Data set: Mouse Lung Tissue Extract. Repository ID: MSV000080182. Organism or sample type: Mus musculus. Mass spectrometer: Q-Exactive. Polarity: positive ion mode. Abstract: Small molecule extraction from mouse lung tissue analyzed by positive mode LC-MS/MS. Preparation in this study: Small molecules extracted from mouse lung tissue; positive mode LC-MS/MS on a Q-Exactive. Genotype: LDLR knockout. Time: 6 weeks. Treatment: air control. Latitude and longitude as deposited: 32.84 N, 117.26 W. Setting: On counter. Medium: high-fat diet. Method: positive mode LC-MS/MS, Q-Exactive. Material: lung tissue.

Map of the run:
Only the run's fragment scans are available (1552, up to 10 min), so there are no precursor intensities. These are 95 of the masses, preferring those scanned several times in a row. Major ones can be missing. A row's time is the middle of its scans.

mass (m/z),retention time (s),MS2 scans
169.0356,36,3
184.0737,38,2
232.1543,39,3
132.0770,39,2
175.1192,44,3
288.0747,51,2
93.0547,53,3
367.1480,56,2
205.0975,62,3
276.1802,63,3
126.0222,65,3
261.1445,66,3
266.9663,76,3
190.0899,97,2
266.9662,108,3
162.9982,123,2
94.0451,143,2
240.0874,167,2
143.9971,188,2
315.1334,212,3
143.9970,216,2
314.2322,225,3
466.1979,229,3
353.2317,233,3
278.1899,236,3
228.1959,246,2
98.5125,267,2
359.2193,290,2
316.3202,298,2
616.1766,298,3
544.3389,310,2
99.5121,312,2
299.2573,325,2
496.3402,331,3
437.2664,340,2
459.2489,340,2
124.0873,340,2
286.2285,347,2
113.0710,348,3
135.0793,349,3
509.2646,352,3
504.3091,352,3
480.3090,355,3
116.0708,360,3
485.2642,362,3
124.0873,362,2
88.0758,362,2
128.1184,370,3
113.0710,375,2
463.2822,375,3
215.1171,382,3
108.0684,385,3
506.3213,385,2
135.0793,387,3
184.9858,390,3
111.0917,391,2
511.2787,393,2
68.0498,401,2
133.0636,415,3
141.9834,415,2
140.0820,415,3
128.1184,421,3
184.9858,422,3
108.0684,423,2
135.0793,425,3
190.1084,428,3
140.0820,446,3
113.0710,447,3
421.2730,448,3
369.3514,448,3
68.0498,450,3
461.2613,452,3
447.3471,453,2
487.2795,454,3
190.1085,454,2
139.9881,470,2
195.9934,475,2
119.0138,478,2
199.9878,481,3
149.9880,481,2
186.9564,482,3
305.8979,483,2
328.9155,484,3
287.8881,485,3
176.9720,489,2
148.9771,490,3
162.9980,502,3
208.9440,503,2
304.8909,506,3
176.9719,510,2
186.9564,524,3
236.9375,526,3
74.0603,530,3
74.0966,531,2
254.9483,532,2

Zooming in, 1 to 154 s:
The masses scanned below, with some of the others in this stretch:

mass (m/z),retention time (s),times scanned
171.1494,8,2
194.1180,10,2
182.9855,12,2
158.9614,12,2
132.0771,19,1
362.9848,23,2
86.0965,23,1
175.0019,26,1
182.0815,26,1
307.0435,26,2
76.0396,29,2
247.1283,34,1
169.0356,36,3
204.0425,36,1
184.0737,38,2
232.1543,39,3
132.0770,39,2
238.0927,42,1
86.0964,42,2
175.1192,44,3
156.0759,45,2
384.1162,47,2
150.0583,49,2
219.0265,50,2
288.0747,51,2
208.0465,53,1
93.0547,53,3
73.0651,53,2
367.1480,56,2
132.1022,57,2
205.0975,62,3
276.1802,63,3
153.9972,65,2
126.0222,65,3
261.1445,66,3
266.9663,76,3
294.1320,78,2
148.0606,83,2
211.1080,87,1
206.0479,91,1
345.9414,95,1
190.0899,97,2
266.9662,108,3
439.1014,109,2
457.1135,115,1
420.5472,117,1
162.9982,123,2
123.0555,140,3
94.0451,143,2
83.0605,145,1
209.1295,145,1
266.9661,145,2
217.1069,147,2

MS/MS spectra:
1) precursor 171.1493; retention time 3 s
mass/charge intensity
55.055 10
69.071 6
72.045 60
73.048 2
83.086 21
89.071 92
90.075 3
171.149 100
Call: C9H19N2O+; most likely C9H18N2O as [M+H]+. No structure assigned.
Peaks: m/z 171.149 C9H19N2O+ precursor; m/z 89.071 C3H9N2O+; m/z 83.086 C6H11+; m/z 72.045 C3H6NO+; m/z 69.071 C5H9+; m/z 55.055 C4H7+
Candidates for C9H18N2O [M+H]+, with the chance of each: 0.17 3-Cyclohexyl-1,1-dimethylurea, CN(C)C(=O)NC1CCCCC1; 0.83 other

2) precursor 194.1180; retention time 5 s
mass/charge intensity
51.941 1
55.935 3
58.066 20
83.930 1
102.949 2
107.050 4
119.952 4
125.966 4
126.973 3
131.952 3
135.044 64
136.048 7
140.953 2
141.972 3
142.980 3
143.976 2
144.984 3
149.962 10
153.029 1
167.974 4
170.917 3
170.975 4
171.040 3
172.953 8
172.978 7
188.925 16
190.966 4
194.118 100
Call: C11H16NO2+; most likely C11H15NO2 as [M+H]+. No structure assigned.
Peaks: m/z 194.118 C11H16NO2+ precursor; m/z 135.044 C8H7O2+; m/z 107.050 C7H7O+; m/z 58.066 C3H8N+
Candidates for C11H15NO2 [M+H]+, with the chance of each: 0.10 Butyl 4-aminobenzoate, CCCCOC(=O)c1ccc(N)cc1; 0.04 CC(N)CCc1ccc2cc1OCO2; 0.04 CNC(C)Cc1cccc(C(=O)O)c1 (in silico); 0.82 other

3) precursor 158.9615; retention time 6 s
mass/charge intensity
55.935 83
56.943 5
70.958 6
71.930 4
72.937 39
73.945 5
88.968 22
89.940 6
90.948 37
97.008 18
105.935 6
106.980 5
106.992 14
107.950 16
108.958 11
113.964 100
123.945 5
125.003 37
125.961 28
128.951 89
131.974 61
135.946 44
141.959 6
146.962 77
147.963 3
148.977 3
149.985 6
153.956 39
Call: Likely salt cluster ion.

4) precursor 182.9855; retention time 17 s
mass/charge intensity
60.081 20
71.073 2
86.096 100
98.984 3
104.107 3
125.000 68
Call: Likely inorganic or metal-containing ion. A better scan would help confirm this.

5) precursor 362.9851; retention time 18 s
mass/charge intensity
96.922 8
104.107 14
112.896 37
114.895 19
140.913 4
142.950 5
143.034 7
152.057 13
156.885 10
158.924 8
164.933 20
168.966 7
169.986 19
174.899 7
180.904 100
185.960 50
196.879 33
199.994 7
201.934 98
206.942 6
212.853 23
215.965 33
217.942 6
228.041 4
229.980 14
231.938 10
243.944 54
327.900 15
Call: Likely inorganic or metal-containing ion.

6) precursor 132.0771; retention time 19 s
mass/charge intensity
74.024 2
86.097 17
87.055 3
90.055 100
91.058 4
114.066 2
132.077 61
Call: Likely Creatine, CN(CC(=O)O)C(=N)N (C4H9N3O2, [M+H]+). Likely class: Carboxylic acids and derivatives.
Peaks: m/z 132.077 C4H10N3O2+ precursor; m/z 90.055 C3H8NO2+
Candidates for C4H9N3O2 [M+H]+, with the chance of each: 0.89 Creatine, CN(CC(=O)O)C(=N)N; 0.11 other

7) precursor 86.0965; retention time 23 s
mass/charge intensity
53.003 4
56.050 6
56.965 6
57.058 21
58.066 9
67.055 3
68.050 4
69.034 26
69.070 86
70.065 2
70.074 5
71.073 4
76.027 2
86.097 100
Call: C5H12N+; most likely C5H11N as [M+H]+. No structure assigned.
Peaks: m/z 86.097 C5H12N+ precursor; m/z 69.070 C5H9+; m/z 58.066 C3H8N+; m/z 56.050 C3H6N+

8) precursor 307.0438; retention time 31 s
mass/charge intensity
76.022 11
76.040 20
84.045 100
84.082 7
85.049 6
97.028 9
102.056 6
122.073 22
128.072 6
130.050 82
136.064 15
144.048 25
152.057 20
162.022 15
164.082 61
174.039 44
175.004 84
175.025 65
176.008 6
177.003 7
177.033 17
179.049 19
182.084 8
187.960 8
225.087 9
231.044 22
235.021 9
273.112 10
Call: Likely inorganic or metal-containing ion. A better scan would help confirm this.

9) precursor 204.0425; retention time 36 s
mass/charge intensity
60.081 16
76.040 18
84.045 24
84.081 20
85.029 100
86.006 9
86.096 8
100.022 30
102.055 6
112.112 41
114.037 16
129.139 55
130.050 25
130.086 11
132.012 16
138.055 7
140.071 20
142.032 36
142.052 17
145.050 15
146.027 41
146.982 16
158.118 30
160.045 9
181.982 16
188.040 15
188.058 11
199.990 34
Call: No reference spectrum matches. Formula: undetermined. Fragments with one fitting formula: 130.050 C5H8NO3+, 102.055 C4H8NO2+, 85.029 C4H5O2+, 84.081 C5H10N+, 84.045 C4H6NO+, 76.040 C2H6NO2+, 60.081 C3H10N+.

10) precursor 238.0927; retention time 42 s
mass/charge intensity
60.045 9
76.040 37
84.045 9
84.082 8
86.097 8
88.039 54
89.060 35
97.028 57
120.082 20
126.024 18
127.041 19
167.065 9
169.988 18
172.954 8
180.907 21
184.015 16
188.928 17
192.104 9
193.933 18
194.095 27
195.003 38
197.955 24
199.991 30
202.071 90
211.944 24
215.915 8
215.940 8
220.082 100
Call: Ion formula probably C8H16NO7+.
Peaks: m/z 220.082 C8H14NO6+; m/z 202.071 C8H12NO5+; m/z 97.028 C5H5O2+; m/z 89.060 C4H9O2+; m/z 88.039 C3H6NO2+; m/z 86.097 C5H12N+; m/z 84.082 C5H10N+; m/z 84.045 C4H6NO+; m/z 76.040 C2H6NO2+; m/z 60.045 C2H6NO+
Candidates for C8H15NO7 [M+H]+, with the chance of each: 0.15 N-acetyl-glucosaminic acid, CC(=O)NC(C(=O)O)C(O)C(O)C(O)CO; 0.12 Fructosyl-glycine, O=C(O)CNCC(=O)C(O)C(O)C(O)CO; 0.73 other

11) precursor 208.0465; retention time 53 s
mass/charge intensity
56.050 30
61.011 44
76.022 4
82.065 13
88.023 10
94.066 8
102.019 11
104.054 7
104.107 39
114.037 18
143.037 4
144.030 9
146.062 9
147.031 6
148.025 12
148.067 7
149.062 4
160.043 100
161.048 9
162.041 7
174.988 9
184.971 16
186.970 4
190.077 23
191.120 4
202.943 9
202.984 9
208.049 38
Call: Ion formula probably C7H14NO2S2+.
Peaks: m/z 162.041 C6H12NS2+; m/z 160.043 C6H10NO2S+; m/z 148.025 C5H10NS2+; m/z 114.037 C5H8NS+; m/z 104.107 C5H14NO+; m/z 104.054 C4H10NS+; m/z 94.066 C6H8N+; m/z 88.023 C3H6NS+; m/z 82.065 C5H8N+; m/z 61.011 C2H5S+; m/z 56.050 C3H6N+
Candidates for C7H13NO2S2 [M+H]+, with the chance of each: 0.23 CSCCC1NC(C(=O)O)CS1; 0.04 S-methyl (2S)-2-formamido-4-methylsulfanylbutanethioate, CSCCC(NC=O)C(=O)SC; 0.73 other

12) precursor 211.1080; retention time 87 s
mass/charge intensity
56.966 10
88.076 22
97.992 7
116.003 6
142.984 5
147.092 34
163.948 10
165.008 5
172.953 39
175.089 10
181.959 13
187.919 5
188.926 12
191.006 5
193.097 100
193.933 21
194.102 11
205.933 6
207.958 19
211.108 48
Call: Ion formula probably C10H15N2O3+.
Peaks: m/z 211.108 C10H15N2O3+ precursor; m/z 193.097 C10H13N2O2+; m/z 147.092 C9H11N2+; m/z 88.076 C4H10NO+

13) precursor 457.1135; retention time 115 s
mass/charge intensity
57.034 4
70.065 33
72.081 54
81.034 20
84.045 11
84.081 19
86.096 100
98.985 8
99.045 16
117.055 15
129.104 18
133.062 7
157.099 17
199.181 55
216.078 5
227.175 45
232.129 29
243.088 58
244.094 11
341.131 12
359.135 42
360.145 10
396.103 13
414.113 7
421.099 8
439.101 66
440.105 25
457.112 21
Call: Tentatively flavin mononucleotide, Cc1cc2nc3c(O)nc(=O)nc-3n(CC(O)C(O)C(O)COP(=O)(O)O)c2cc1C (C17H21N4O9P, [M+H]+). Likely class: Pteridines and derivatives.
Peaks: m/z 457.112 C17H22N4O9P+ precursor; m/z 439.101 C17H20N4O8P+; m/z 360.145 C17H20N4O5+•; m/z 359.135 C17H19N4O5+; m/z 232.129 C9H18N3O4+; m/z 133.062 C4H9N2O3+; m/z 117.055 C5H9O3+; m/z 99.045 C5H7O2+; m/z 86.096 C5H12N+; m/z 84.081 C5H10N+; m/z 84.045 C4H6NO+; m/z 81.034 C5H5O+; m/z 72.081 C4H10N+; m/z 70.065 C4H8N+; m/z 57.034 C3H5O+
Candidates for C17H21N4O9P [M+H]+, with the chance of each: 0.51 flavin mononucleotide, Cc1cc2nc3c(O)nc(=O)nc-3n(CC(O)C(O)C(O)COP(=O)(O)O)c2cc1C; 0.08 Cc1cc2nc3c(=O)[nH]c(=O)nc-3n(CC(O)C(OP(=O)(O)O)C(O)CO)c2cc1C; 0.06 Cc1cc2nc3c(=O)[nH]c(=O)nc-3n(CC(O)C(O)C(CO)OP(=O)(O)O)c2cc1C; 0.05 Cc1ccc2c(nc3c(=O)[nH]c(=O)nc-3n2CC(O)C(O)C(O)COP(=O)(O)O)c1C; 0.30 other

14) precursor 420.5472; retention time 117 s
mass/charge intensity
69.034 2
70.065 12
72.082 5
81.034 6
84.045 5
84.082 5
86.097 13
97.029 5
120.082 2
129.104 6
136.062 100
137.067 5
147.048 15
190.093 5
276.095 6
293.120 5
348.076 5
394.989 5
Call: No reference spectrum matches. Formula: undetermined. Fragments with one fitting formula: 86.097 C5H12N+, 84.082 C5H10N+, 81.034 C5H5O+, 72.082 C4H10N+, 70.065 C4H8N+.

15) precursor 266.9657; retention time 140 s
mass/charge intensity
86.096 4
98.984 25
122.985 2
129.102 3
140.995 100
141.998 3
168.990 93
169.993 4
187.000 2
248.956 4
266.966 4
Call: Likely 2,3-Bisphosphoglyceric acid, O=C(O)C(COP(=O)(O)O)OP(=O)(O)O (C3H8O10P2, [M+H]+).
Peaks: m/z 266.966 C3H9O10P2+ precursor; m/z 168.990 C3H6O6P+; m/z 140.995 C2H6O5P+; m/z 98.984 H4O4P+
Candidates for C3H8O10P2 [M+H]+, with the chance of each: 0.77 2,3-Bisphosphoglyceric acid, O=C(O)C(COP(=O)(O)O)OP(=O)(O)O; 0.09 1,3-Bisphosphoglyceric acid, O=C(OP(=O)(O)O)C(O)COP(=O)(O)O; 0.03 (1,2-dihydroxy-3-oxo-3-phosphonooxypropyl)phosphonic acid, O=C(OP(=O)(O)O)C(O)C(O)P(=O)(O)O; 0.11 other

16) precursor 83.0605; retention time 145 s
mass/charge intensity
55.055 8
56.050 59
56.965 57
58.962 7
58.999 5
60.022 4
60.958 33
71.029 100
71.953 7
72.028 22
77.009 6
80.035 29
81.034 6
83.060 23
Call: Ion formula probably C4H7N2+. This spectrum alone may not be enough to confirm it. Much of the strong signal is not assigned to this ion.

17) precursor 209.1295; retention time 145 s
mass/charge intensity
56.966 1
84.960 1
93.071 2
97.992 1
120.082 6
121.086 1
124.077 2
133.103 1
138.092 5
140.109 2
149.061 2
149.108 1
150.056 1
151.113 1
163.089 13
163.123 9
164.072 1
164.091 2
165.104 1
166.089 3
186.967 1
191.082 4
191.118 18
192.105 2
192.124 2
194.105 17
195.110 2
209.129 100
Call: Ion formula probably C11H17N2O2+.
Peaks: m/z 209.129 C11H17N2O2+ precursor; m/z 194.105 C10H14N2O2+•; m/z 191.118 C11H15N2O+; m/z 164.072 C9H10NO2+; m/z 163.123 C10H15N2+; m/z 151.113 C10H15O+; m/z 150.056 C8H8NO2+; m/z 149.108 C9H13N2+; m/z 138.092 C8H12NO+; m/z 124.077 C7H10NO+; m/z 93.071 C7H9+

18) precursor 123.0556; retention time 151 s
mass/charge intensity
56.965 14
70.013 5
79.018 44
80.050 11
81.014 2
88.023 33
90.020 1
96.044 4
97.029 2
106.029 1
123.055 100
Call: C6H7N2O+; most likely C6H6N2O as [M+H]+. No structure assigned. Likely class: Pyridines and derivatives.
Peaks: m/z 123.055 C6H7N2O+ precursor; m/z 96.044 C5H6NO+; m/z 80.050 C5H6N+; m/z 79.018 C5H3O+
Candidates for C6H6N2O [M+H]+, with the chance of each: 0.42 Nicotinamide, NC(=O)c1cccnc1; 0.58 other

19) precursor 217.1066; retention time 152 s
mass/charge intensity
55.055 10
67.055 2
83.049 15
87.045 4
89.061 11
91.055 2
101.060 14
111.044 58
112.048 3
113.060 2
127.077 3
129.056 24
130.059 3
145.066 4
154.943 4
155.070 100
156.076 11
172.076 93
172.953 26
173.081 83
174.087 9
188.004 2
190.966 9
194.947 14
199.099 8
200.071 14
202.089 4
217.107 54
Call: Tentatively Lactone G (AA-DEG), O=C1CCCCC(=O)OCCOCCO1 (C10H16O5, [M+H]+).
Peaks: m/z 217.107 C10H17O5+ precursor; m/z 173.081 C8H13O4+; m/z 155.070 C8H11O3+; m/z 111.044 C6H7O2+; m/z 101.060 C5H9O2+; m/z 89.061 C4H9O2+; m/z 83.049 C5H7O+; m/z 55.055 C4H7+
Candidates for C10H16O5 [M+H]+, with the chance of each: 0.60 Lactone G (AA-DEG), O=C1CCCCC(=O)OCCOCCO1; 0.40 other

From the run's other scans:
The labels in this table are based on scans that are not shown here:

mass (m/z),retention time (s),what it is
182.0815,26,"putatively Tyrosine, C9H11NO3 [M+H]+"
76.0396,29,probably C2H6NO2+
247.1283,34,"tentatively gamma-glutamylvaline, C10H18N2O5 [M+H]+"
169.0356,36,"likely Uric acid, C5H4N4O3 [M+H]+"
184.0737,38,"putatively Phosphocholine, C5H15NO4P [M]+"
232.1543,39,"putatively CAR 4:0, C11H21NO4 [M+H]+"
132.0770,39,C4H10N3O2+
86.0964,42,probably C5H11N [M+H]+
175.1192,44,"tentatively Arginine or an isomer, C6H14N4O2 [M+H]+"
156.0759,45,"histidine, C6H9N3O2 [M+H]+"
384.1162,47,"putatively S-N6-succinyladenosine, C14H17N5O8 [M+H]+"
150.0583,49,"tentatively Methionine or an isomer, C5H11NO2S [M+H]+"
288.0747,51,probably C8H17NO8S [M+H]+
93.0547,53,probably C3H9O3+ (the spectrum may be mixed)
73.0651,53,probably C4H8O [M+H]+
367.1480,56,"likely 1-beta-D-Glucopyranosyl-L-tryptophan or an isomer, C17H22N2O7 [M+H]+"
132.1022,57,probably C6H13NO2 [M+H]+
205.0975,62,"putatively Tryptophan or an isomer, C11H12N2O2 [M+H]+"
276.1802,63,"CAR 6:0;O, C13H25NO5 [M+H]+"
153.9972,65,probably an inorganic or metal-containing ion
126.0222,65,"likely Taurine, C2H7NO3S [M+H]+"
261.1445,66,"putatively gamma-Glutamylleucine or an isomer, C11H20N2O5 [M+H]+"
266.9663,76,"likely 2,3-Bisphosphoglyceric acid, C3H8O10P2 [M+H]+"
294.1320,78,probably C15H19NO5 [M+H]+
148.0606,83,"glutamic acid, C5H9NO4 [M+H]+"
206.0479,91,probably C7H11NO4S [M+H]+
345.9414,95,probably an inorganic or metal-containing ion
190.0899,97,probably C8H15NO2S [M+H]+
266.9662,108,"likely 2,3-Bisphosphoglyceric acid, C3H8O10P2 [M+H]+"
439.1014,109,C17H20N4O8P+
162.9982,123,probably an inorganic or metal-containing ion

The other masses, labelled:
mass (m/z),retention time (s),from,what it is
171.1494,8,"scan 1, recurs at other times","probably C9H18N2O [M+H]+ (perhaps background, or a peak's tail)"
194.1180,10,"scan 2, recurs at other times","probably C11H15NO2 [M+H]+ (perhaps background, or a peak's tail)"
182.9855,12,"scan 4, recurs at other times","probably an inorganic or metal-containing ion (perhaps background, or a peak's tail)"
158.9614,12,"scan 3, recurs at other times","probably a salt cluster ion (perhaps background, or a peak's tail)"
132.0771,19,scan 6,"likely Creatine, C4H9N3O2 [M+H]+"
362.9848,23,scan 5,probably an inorganic or metal-containing ion
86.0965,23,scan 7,probably C5H11N [M+H]+
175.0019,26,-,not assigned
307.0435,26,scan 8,probably an inorganic or metal-containing ion
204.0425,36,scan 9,not assigned
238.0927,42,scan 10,tentatively C8H16NO7+
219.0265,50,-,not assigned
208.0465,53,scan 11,tentatively C7H14NO2S2+
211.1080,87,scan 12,tentatively C10H15N2O3+
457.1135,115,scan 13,"tentatively flavin mononucleotide, C17H21N4O9P [M+H]+"
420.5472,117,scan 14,not assigned
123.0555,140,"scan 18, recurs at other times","probably C6H6N2O [M+H]+ (perhaps background, or a peak's tail)"
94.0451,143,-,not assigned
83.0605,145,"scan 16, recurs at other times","tentatively C4H7N2+ (the spectrum may be mixed) (perhaps background, or a peak's tail)"
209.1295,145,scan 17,tentatively C11H17N2O2+
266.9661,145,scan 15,"likely 2,3-Bisphosphoglyceric acid, C3H8O10P2 [M+H]+"
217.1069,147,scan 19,"tentatively Lactone G (AA-DEG), C10H16O5 [M+H]+, usually a lab contaminant"